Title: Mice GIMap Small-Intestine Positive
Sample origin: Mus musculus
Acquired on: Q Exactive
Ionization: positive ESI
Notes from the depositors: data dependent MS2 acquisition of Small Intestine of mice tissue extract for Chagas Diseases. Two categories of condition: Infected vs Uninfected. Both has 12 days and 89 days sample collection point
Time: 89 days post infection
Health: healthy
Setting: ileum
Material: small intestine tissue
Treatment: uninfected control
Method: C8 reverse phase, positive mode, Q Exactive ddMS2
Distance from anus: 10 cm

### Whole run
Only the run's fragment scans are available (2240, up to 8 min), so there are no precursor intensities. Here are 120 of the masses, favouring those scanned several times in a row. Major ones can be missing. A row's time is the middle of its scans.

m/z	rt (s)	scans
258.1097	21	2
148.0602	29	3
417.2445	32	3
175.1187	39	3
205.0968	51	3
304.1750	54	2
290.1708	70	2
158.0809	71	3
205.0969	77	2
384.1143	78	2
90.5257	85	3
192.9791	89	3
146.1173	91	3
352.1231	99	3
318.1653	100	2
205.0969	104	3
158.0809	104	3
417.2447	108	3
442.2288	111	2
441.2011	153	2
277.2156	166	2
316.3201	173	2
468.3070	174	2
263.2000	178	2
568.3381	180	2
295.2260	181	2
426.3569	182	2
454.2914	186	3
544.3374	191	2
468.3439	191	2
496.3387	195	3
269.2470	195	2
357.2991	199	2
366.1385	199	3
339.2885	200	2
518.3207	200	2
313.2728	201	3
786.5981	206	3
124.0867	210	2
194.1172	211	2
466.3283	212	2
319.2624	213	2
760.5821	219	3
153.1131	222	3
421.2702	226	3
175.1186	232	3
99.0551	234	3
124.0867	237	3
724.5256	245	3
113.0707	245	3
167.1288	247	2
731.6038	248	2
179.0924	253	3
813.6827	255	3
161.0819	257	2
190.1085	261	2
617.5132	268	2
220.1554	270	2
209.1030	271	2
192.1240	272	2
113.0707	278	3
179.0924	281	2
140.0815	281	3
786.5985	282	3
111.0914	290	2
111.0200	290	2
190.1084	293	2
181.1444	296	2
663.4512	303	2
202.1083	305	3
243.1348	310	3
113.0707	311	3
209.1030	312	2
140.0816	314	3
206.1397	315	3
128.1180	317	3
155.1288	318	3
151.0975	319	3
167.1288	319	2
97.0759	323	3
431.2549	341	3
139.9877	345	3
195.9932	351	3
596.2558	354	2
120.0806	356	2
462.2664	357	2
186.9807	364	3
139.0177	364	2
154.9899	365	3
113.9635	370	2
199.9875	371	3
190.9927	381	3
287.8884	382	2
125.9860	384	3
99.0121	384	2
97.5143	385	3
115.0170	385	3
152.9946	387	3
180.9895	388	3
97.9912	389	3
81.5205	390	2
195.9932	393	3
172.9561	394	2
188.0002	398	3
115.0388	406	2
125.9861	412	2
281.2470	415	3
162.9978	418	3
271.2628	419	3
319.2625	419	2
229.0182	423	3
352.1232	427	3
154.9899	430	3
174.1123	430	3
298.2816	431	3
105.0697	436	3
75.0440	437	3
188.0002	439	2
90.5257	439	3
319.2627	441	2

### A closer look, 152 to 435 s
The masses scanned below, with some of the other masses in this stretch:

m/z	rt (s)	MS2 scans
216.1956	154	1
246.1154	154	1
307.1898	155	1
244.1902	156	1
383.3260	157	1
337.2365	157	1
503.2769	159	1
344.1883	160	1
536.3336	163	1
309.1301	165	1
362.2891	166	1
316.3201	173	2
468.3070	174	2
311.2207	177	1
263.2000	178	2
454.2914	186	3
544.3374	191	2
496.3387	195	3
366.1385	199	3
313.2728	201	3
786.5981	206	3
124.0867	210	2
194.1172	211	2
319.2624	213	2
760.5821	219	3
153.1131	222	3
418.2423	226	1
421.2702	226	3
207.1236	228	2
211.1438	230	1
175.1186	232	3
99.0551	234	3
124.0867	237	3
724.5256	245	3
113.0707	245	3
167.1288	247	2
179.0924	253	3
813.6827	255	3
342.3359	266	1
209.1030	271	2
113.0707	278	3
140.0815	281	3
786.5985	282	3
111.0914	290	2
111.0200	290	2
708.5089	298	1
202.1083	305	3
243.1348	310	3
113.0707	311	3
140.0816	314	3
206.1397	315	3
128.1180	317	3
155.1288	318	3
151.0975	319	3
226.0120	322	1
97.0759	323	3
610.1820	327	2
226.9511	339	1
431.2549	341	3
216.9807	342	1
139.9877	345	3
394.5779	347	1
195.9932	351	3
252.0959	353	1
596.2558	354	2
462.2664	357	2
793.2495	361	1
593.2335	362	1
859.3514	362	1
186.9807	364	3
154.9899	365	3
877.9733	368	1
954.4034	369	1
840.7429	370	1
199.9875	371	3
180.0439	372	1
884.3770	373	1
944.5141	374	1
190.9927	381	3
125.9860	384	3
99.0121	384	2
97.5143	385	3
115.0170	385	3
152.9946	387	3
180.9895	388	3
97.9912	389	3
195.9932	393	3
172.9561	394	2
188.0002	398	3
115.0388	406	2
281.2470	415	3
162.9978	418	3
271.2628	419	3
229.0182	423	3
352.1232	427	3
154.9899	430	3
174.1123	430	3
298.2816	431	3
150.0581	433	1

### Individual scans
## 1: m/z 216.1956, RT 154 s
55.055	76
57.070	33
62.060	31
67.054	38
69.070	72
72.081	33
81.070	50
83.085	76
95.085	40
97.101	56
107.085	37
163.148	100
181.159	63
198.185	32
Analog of 12-Hydroxy lauric acid (O=C(O)CCCCCCCCCCCO); mass difference -0.9840, +HN -O. 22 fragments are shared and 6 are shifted. That gives C12H25NO2 ([M+H]+). Suggests O replaced by NH (such as acid to amide). The formula is firmer than the structure.
Peak assignments:
55.055 C4H7+
57.070 C4H9+
67.054 C5H7+
69.070 C5H9+
72.081 C4H10N+
81.070 C6H9+
83.085 C6H11+
95.085 C7H11+
97.101 C7H13+
107.085 C8H11+
163.148 C12H19+ loss of 2 H2O + NH3
181.159 C12H21O+ loss of H2O + NH3
198.185 C12H24NO+ loss of H2O

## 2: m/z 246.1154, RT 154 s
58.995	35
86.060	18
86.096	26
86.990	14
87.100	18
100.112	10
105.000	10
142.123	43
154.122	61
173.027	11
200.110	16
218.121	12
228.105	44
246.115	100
Composition C11H20NO3S+; not identified further. Class: Carboxylic acids and derivatives.
Peak assignments:
58.995 C2H3S+
86.060 C4H8NO+
86.096 C5H12N+
86.990 C3H3OS+
100.112 C6H14N+
105.000 C3H5O2S+
142.123 C8H16NO+
154.122 C9H16NO+ loss of C2H4O2S
173.027 C7H9O3S+ loss of C4H11N
200.110 C10H18NOS+ loss of CH2O2
218.121 C10H20NO2S+ loss of CO
228.105 C11H18NO2S+ loss of H2O
246.115 C11H20NO3S+ precursor

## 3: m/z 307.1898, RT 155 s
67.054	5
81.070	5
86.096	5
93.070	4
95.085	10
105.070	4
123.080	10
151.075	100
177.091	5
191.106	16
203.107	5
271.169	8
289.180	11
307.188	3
Composition C18H27O4+; not identified further.
Peak assignments:
67.054 C5H7+
81.070 C6H9+
95.085 C7H11+
123.080 C8H11O+
151.075 C9H11O2+
177.091 C11H13O2+
191.106 C12H15O2+
203.107 C13H15O2+
271.169 C18H23O2+ loss of 2 H2O
289.180 C18H25O3+ loss of H2O
307.188 C18H27O4+ precursor

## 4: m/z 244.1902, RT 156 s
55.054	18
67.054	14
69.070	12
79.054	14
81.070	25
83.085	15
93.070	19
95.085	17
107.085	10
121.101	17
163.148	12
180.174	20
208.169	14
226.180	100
Ion C13H26NO3+, likely [M+H]+ of C13H25NO3; structure open. Class: Fatty Acyls.
Peak assignments:
55.054 C4H7+
67.054 C5H7+
69.070 C5H9+
79.054 C6H7+
81.070 C6H9+
83.085 C6H11+
93.070 C7H9+
95.085 C7H11+
107.085 C8H11+
121.101 C9H13+
163.148 C12H19+
180.174 C12H22N+ loss of CH2O2 + H2O
208.169 C13H22NO+ loss of 2 H2O
226.180 C13H24NO2+ loss of H2O
Candidates for C13H25NO3 [M+H]+, with the chance of each:
13-amino-13-oxotridecanoic acid, NC(=O)CCCCCCCCCCCC(=O)O (in silico), p=21%
not listed, p=79%

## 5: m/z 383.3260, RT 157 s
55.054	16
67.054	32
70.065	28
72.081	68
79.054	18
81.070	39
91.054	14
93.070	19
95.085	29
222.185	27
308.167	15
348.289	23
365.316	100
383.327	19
Ion C22H43N2O3+, likely [M+H]+ of C22H42N2O3; structure open.
Peak assignments:
55.054 C4H7+
67.054 C5H7+
70.065 C4H8N+
72.081 C4H10N+
79.054 C6H7+
81.070 C6H9+
91.054 C7H7+
93.070 C7H9+
95.085 C7H11+
222.185 C14H24NO+
348.289 C22H38NO2+ loss of H2O + NH3
365.316 C22H41N2O2+ loss of H2O
383.327 C22H43N2O3+ precursor

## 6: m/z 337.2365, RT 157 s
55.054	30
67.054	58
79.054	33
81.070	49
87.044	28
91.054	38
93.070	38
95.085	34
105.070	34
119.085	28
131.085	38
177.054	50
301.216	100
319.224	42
Level 2: PGB1 | C20H32O4 | [M+H]+ | C(CCC)CC(O)C=CC1=C(CCCCCCC(=O)O)C(=O)CC1. Class: Lipids and lipid-like molecules / Fatty Acyls.
Peak assignments:
55.054 C4H7+
67.054 C5H7+
79.054 C6H7+
81.070 C6H9+
87.044 C4H7O2+
91.054 C7H7+
93.070 C7H9+
95.085 C7H11+
105.070 C8H9+
119.085 C9H11+
131.085 C10H11+
301.216 C20H29O2+ loss of 2 H2O

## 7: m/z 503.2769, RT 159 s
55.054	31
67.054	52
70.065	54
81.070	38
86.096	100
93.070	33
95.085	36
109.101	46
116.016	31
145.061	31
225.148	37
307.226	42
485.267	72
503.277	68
Losses from the precursor: H2O to 485.267. Fragments with one fitting formula: 145.061 C5H9N2O3+, 109.101 C8H13+, 95.085 C7H11+, 93.070 C7H9+, 86.096 C5H12N+, 81.070 C6H9+, 70.065 C4H8N+, 67.054 C5H7+, 55.054 C4H7+. Possible markers: 86.096 (leucine or isoleucine immonium), 70.065 (proline immonium). Candidate ion formulas, none certain: C24H43N2O7S+, score 0.33.

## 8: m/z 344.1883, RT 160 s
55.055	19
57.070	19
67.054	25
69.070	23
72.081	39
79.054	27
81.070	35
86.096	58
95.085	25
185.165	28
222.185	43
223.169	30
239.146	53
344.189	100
Ion C17H30NO4S+, likely [M+H]+ of C17H29NO4S; structure open. A better scan would help confirm this.
Peak assignments:
55.055 C4H7+
57.070 C4H9+
67.054 C5H7+
69.070 C5H9+
72.081 C4H10N+
79.054 C6H7+
81.070 C6H9+
86.096 C5H12N+
95.085 C7H11+
222.185 C14H24NO+
223.169 C14H23O2+
239.146 C14H23OS+
344.189 C17H30NO4S+ precursor

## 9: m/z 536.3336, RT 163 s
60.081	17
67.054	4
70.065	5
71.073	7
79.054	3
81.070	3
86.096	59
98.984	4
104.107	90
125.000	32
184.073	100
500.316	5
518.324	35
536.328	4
Ion C26H51NO8P+, likely [M+H]+ of C26H50NO8P; structure open. Class: Glycerophospholipids.
Peak assignments:
60.081 C3H10N+
70.065 C4H8N+
86.096 C5H12N+
98.984 H4O4P+
104.107 C5H14NO+
125.000 C2H6O4P+
184.073 C5H15NO4P+
518.324 C26H49NO7P+ loss of H2O
536.328 C26H51NO8P+ precursor

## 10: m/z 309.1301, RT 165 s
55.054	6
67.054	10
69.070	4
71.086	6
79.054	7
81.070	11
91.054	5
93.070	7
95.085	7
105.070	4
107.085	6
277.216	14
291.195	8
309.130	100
Ion C14H22NaO6+, likely [M+Na]+ of C14H22O6; structure open. This ion alone may not settle the call.
Peak assignments:
55.054 C4H7+
67.054 C5H7+
69.070 C5H9+
71.086 C5H11+
79.054 C6H7+
81.070 C6H9+
91.054 C7H7+
93.070 C7H9+
95.085 C7H11+
105.070 C8H9+
107.085 C8H11+
309.130 C14H22NaO6+ precursor

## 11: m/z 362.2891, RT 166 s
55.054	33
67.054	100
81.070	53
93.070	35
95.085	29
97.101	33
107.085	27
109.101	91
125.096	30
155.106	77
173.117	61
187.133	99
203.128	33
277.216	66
Ion C19H40NO5+, likely [M+NH4]+ of C19H36O5; structure open. Class: Fatty Acyls.
Peak assignments:
55.054 C4H7+
67.054 C5H7+
81.070 C6H9+
93.070 C7H9+
95.085 C7H11+
97.101 C7H13+
107.085 C8H11+
109.101 C8H13+
125.096 C8H13O+
155.106 C9H15O2+
173.117 C9H17O3+
187.133 C10H19O3+
203.128 C10H19O4+
277.216 C18H29O2+

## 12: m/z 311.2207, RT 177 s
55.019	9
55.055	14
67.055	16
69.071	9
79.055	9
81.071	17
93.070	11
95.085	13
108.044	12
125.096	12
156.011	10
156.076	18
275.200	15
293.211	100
Composition C18H31O4+; not identified further. A better scan would help confirm this.
Peak assignments:
93.070 C7H9+
95.085 C7H11+
125.096 C8H13O+
275.200 C18H27O2+ loss of 2 H2O
293.211 C18H29O3+ loss of H2O

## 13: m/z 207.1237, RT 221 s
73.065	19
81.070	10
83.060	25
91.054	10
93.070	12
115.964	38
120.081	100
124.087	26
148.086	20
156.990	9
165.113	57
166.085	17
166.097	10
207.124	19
Best ion formula, uncertain: C10H15N4O+.
Peak assignments:
73.065 C4H9O+
81.070 C6H9+
83.060 C4H7N2+
91.054 C7H7+
93.070 C7H9+
120.081 C8H10N+ loss of C2H5N3O
124.087 C6H10N3+ loss of C4H5NO
148.086 C8H10N3+ loss of C2H5NO
165.113 C8H13N4+ loss of C2H2O
166.085 C7H10N4O+•
166.097 C8H12N3O+ loss of C2H3N
207.124 C10H15N4O+ precursor

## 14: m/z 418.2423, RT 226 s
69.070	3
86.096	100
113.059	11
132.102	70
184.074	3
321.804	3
Best ion formula, uncertain: C20H36NO8+.
Peak assignments:
86.096 C5H12N+
113.059 C6H9O2+
132.102 C6H14NO2+

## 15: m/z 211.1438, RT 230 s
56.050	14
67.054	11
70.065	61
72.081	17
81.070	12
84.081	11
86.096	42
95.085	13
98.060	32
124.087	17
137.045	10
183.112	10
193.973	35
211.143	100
Likely Cyclo(proline-leucine), CC(C)CC1NC(=O)C2CCCN2C1=O or a close isomer (C11H18N2O2, [M+H]+). Class: Carboxylic acids and derivatives.
Peak assignments:
56.050 C3H6N+
67.054 C5H7+
70.065 C4H8N+
72.081 C4H10N+
81.070 C6H9+
84.081 C5H10N+
86.096 C5H12N+
95.085 C7H11+
98.060 C5H8NO+
183.112 C9H15N2O2+ loss of C2H4
211.143 C11H19N2O2+ precursor
Candidates for C11H18N2O2 [M+H]+, with the chance of each:
Cyclo(proline-leucine), CC(C)CC1NC(=O)C2CCCN2C1=O, p=34%
not listed, p=66%

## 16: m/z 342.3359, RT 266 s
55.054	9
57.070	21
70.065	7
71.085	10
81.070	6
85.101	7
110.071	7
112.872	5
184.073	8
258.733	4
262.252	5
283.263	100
[M]+ of C21H44NO2; a weak lead is hexadecanoylcholine, CCCCCCCCCCCCCCCC(=O)OCC[N+](C)(C)C or something close to it. Class: Organonitrogen compounds.
Peak assignments:
55.054 C4H7+
57.070 C4H9+
70.065 C4H8N+
71.085 C5H11+
81.070 C6H9+
85.101 C6H13+
262.252 C18H32N+
283.263 C18H35O2+ loss of C3H9N
Candidates for C21H44NO2 [M]+, with the chance of each:
hexadecanoylcholine, CCCCCCCCCCCCCCCC(=O)OCC[N+](C)(C)C, p=40%
not listed, p=60%

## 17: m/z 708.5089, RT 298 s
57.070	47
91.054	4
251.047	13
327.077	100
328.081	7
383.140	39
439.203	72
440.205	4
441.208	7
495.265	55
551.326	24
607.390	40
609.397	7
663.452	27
Losses from the precursor: C2H7N to 663.452. Fragments with one fitting formula: 57.070 C4H9+.

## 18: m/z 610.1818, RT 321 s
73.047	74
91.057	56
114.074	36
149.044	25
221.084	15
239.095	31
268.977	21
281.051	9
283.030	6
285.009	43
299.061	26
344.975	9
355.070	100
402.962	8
Reads as siloxane background ion.

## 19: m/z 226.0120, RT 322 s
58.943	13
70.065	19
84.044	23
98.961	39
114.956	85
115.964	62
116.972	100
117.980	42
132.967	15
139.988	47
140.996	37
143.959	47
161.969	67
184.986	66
Reads as inorganic or metal-containing ion.

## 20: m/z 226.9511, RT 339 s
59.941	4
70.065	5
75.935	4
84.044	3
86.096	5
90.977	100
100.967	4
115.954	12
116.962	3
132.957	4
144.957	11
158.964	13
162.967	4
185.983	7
Reads as salt cluster ion.

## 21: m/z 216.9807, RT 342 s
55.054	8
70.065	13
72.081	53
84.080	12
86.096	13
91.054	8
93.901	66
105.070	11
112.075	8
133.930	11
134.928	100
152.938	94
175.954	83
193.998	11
Unassigned.

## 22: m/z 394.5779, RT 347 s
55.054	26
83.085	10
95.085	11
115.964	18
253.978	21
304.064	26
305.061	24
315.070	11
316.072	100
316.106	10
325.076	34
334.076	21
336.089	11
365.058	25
Fragments with one fitting formula: 95.085 C7H11+, 83.085 C6H11+, 55.054 C4H7+.

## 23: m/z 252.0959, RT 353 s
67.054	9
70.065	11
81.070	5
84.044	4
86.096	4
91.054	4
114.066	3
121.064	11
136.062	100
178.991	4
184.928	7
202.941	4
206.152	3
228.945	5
Fragments with one fitting formula: 136.062 C5H6N5+, 121.064 C8H9O+, 70.065 C4H8N+, 67.054 C5H7+. Possible markers: 136.062 (protonated adenine).

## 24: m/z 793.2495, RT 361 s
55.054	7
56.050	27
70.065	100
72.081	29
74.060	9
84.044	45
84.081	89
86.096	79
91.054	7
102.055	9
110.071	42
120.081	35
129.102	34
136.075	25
Fragments with one fitting formula: 136.075 C8H10NO+, 129.102 C6H13N2O+, 120.081 C8H10N+, 110.071 C5H8N3+, 102.055 C4H8NO2+, 91.054 C7H7+, 86.096 C5H12N+, 84.081 C5H10N+, 84.044 C4H6NO+, 74.060 C3H8NO+, 72.081 C4H10N+, 70.065 C4H8N+, 56.050 C3H6N+, 55.054 C4H7+. Possible markers: 136.075 (tyrosine immonium), 120.081 (phenylalanine immonium), 110.071 (histidine immonium).

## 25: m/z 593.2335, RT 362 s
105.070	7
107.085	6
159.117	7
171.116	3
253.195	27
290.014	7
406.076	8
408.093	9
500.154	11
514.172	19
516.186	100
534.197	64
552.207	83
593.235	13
Fragments with one fitting formula: 159.117 C12H15+, 107.085 C8H11+, 105.070 C8H9+. Candidate ion formulas, none certain: C28H37N2O12+, score 0.26.

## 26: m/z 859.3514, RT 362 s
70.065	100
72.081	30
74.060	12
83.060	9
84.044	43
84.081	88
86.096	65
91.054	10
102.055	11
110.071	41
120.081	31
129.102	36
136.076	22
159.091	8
Fragments with one fitting formula: 159.091 C10H11N2+, 136.076 C8H10NO+, 129.102 C6H13N2O+, 120.081 C8H10N+, 110.071 C5H8N3+, 102.055 C4H8NO2+, 91.054 C7H7+, 86.096 C5H12N+, 84.081 C5H10N+, 84.044 C4H6NO+, 83.060 C4H7N2+, 74.060 C3H8NO+, 72.081 C4H10N+, 70.065 C4H8N+. Possible markers: 136.076 (tyrosine immonium), 120.081 (phenylalanine immonium), 110.071 (histidine immonium).

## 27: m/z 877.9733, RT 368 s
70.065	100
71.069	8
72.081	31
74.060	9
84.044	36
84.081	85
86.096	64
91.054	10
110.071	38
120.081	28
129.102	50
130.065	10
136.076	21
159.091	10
Fragments with one fitting formula: 159.091 C10H11N2+, 136.076 C8H10NO+, 130.065 C9H8N+, 129.102 C6H13N2O+, 120.081 C8H10N+, 110.071 C5H8N3+, 91.054 C7H7+, 86.096 C5H12N+, 84.081 C5H10N+, 84.044 C4H6NO+, 74.060 C3H8NO+, 72.081 C4H10N+, 70.065 C4H8N+. Possible markers: 136.076 (tyrosine immonium), 120.081 (phenylalanine immonium), 110.071 (histidine immonium).

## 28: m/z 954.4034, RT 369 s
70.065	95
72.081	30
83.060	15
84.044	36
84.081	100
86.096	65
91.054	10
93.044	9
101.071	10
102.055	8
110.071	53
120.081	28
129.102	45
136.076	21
Fragments with one fitting formula: 136.076 C8H10NO+, 129.102 C6H13N2O+, 120.081 C8H10N+, 110.071 C5H8N3+, 102.055 C4H8NO2+, 101.071 C4H9N2O+, 93.044 C5H5N2+, 91.054 C7H7+, 86.096 C5H12N+, 84.081 C5H10N+, 84.044 C4H6NO+, 83.060 C4H7N2+, 72.081 C4H10N+, 70.065 C4H8N+. Possible markers: 136.076 (tyrosine immonium), 120.081 (phenylalanine immonium), 110.071 (histidine immonium).

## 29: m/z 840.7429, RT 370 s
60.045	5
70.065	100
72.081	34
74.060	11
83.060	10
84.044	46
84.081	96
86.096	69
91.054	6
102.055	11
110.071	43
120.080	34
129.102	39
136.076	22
Fragments with one fitting formula: 136.076 C8H10NO+, 129.102 C6H13N2O+, 120.080 C8H10N+, 110.071 C5H8N3+, 102.055 C4H8NO2+, 91.054 C7H7+, 86.096 C5H12N+, 84.081 C5H10N+, 84.044 C4H6NO+, 83.060 C4H7N2+, 74.060 C3H8NO+, 72.081 C4H10N+, 70.065 C4H8N+. Possible markers: 136.076 (tyrosine immonium), 120.080 (phenylalanine immonium), 110.071 (histidine immonium).

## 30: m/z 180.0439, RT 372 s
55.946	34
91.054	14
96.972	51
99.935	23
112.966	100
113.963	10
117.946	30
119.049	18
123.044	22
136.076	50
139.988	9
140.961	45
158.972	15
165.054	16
No confident match or formula.

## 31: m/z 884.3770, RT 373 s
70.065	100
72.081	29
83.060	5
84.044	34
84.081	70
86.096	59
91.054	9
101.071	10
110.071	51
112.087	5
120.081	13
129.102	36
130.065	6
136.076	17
Fragments with one fitting formula: 136.076 C8H10NO+, 130.065 C9H8N+, 129.102 C6H13N2O+, 120.081 C8H10N+, 110.071 C5H8N3+, 101.071 C4H9N2O+, 91.054 C7H7+, 86.096 C5H12N+, 84.081 C5H10N+, 84.044 C4H6NO+, 83.060 C4H7N2+, 72.081 C4H10N+, 70.065 C4H8N+. Possible markers: 136.076 (tyrosine immonium), 110.071 (histidine immonium), 86.096 (leucine or isoleucine immonium).

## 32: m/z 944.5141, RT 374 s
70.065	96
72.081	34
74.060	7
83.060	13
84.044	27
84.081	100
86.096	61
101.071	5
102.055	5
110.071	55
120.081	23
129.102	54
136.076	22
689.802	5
Fragments with one fitting formula: 136.076 C8H10NO+, 129.102 C6H13N2O+, 120.081 C8H10N+, 110.071 C5H8N3+, 101.071 C4H9N2O+, 86.096 C5H12N+, 84.081 C5H10N+, 84.044 C4H6NO+, 83.060 C4H7N2+, 74.060 C3H8NO+, 72.081 C4H10N+, 70.065 C4H8N+. Possible markers: 136.076 (tyrosine immonium), 120.081 (phenylalanine immonium), 110.071 (histidine immonium).

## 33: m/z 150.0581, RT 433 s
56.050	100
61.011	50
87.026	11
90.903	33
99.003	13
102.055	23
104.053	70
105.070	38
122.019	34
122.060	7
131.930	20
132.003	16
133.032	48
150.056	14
Likely Methionine, CSCCC(N)C(=O)O (C5H11NO2S, [M+H]+). Class: Carboxylic acids and derivatives.
Peak assignments:
56.050 C3H6N+ loss of C2H6O2S
61.011 C2H5S+ loss of C3H7NO2
87.026 C4H7S+ loss of CH5NO2
102.055 C4H8NO2+ loss of CH4S
104.053 C4H10NS+ loss of CH2O2
133.032 C5H9O2S+ loss of NH3
Candidates for C5H11NO2S [M+H]+, with the chance of each:
Methionine, CSCCC(N)C(=O)O, p=89%
not listed, p=11%

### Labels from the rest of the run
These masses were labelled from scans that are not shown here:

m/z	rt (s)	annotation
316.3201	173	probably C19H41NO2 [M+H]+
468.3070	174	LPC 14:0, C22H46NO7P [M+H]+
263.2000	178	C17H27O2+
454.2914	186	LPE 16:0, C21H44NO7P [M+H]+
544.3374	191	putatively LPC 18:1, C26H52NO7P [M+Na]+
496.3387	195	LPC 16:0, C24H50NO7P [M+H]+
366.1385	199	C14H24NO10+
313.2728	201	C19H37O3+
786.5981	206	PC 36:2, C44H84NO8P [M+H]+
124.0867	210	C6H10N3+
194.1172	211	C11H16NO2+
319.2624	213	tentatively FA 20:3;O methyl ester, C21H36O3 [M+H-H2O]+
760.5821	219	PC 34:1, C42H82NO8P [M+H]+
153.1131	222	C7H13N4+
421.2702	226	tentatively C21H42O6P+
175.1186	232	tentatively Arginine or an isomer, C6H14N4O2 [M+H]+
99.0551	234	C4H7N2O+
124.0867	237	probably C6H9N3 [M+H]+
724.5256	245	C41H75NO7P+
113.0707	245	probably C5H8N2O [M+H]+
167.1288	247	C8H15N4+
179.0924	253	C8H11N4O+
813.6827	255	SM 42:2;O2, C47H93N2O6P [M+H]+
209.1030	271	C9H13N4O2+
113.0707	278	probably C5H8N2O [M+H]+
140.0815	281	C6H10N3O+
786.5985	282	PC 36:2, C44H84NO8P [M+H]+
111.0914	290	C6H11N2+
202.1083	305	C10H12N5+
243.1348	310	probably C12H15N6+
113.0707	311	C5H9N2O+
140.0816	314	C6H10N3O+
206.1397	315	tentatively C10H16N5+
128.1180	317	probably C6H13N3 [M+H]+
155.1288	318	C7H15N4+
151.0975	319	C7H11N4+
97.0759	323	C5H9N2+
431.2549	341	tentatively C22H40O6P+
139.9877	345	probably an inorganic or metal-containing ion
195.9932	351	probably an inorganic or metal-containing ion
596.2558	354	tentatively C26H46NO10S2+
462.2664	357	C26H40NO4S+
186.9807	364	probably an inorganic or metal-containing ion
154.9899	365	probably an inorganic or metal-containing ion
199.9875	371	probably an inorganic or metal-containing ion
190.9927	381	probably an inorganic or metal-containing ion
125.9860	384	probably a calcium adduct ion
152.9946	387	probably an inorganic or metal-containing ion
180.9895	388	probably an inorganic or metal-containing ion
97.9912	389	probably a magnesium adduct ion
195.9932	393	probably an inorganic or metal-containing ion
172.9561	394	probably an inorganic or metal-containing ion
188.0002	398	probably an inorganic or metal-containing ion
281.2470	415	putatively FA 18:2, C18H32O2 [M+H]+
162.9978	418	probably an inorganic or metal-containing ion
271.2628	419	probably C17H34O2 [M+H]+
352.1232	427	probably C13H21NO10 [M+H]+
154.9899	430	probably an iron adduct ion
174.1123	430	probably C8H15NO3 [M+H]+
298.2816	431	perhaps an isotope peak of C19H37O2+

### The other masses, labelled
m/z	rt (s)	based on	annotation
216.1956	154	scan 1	probably C12H25NO2 [M+H]+
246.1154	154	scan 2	C11H20NO3S+
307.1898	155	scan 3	C18H27O4+
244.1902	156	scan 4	probably C13H25NO3 [M+H]+
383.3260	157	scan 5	probably C22H42N2O3 [M+H]+
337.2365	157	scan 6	putatively PGB1, C20H32O4 [M+H]+
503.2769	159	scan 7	unknown
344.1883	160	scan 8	probably C17H29NO4S [M+H]+
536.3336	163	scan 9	probably C26H50NO8P [M+H]+
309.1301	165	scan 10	probably C14H22O6 [M+Na]+
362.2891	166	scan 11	probably C19H36O5 [M+NH4]+
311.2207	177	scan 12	probably C18H31O4+
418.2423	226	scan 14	tentatively C20H36NO8+
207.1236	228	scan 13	tentatively C10H15N4O+
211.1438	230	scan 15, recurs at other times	likely Cyclo(proline-leucine) or an isomer, C11H18N2O2 [M+H]+ (perhaps background, or a peak's tail)
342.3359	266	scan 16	tentatively hexadecanoylcholine or an isomer, C21H44NO2 [M]+
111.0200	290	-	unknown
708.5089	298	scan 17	unknown
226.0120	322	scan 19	probably an inorganic or metal-containing ion
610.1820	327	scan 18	probably a siloxane background ion
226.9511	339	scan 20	probably a salt cluster ion
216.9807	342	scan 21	unknown
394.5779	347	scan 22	unknown
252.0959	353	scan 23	unknown
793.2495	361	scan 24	unknown
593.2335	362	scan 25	unknown
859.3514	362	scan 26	unknown
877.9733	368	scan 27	unknown
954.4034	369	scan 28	unknown
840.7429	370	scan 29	unknown
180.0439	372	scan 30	unknown
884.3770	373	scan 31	unknown
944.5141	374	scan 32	unknown
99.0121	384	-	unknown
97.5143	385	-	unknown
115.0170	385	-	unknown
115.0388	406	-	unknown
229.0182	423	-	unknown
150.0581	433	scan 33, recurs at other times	likely Methionine, C5H11NO2S [M+H]+ (perhaps background, or a peak's tail)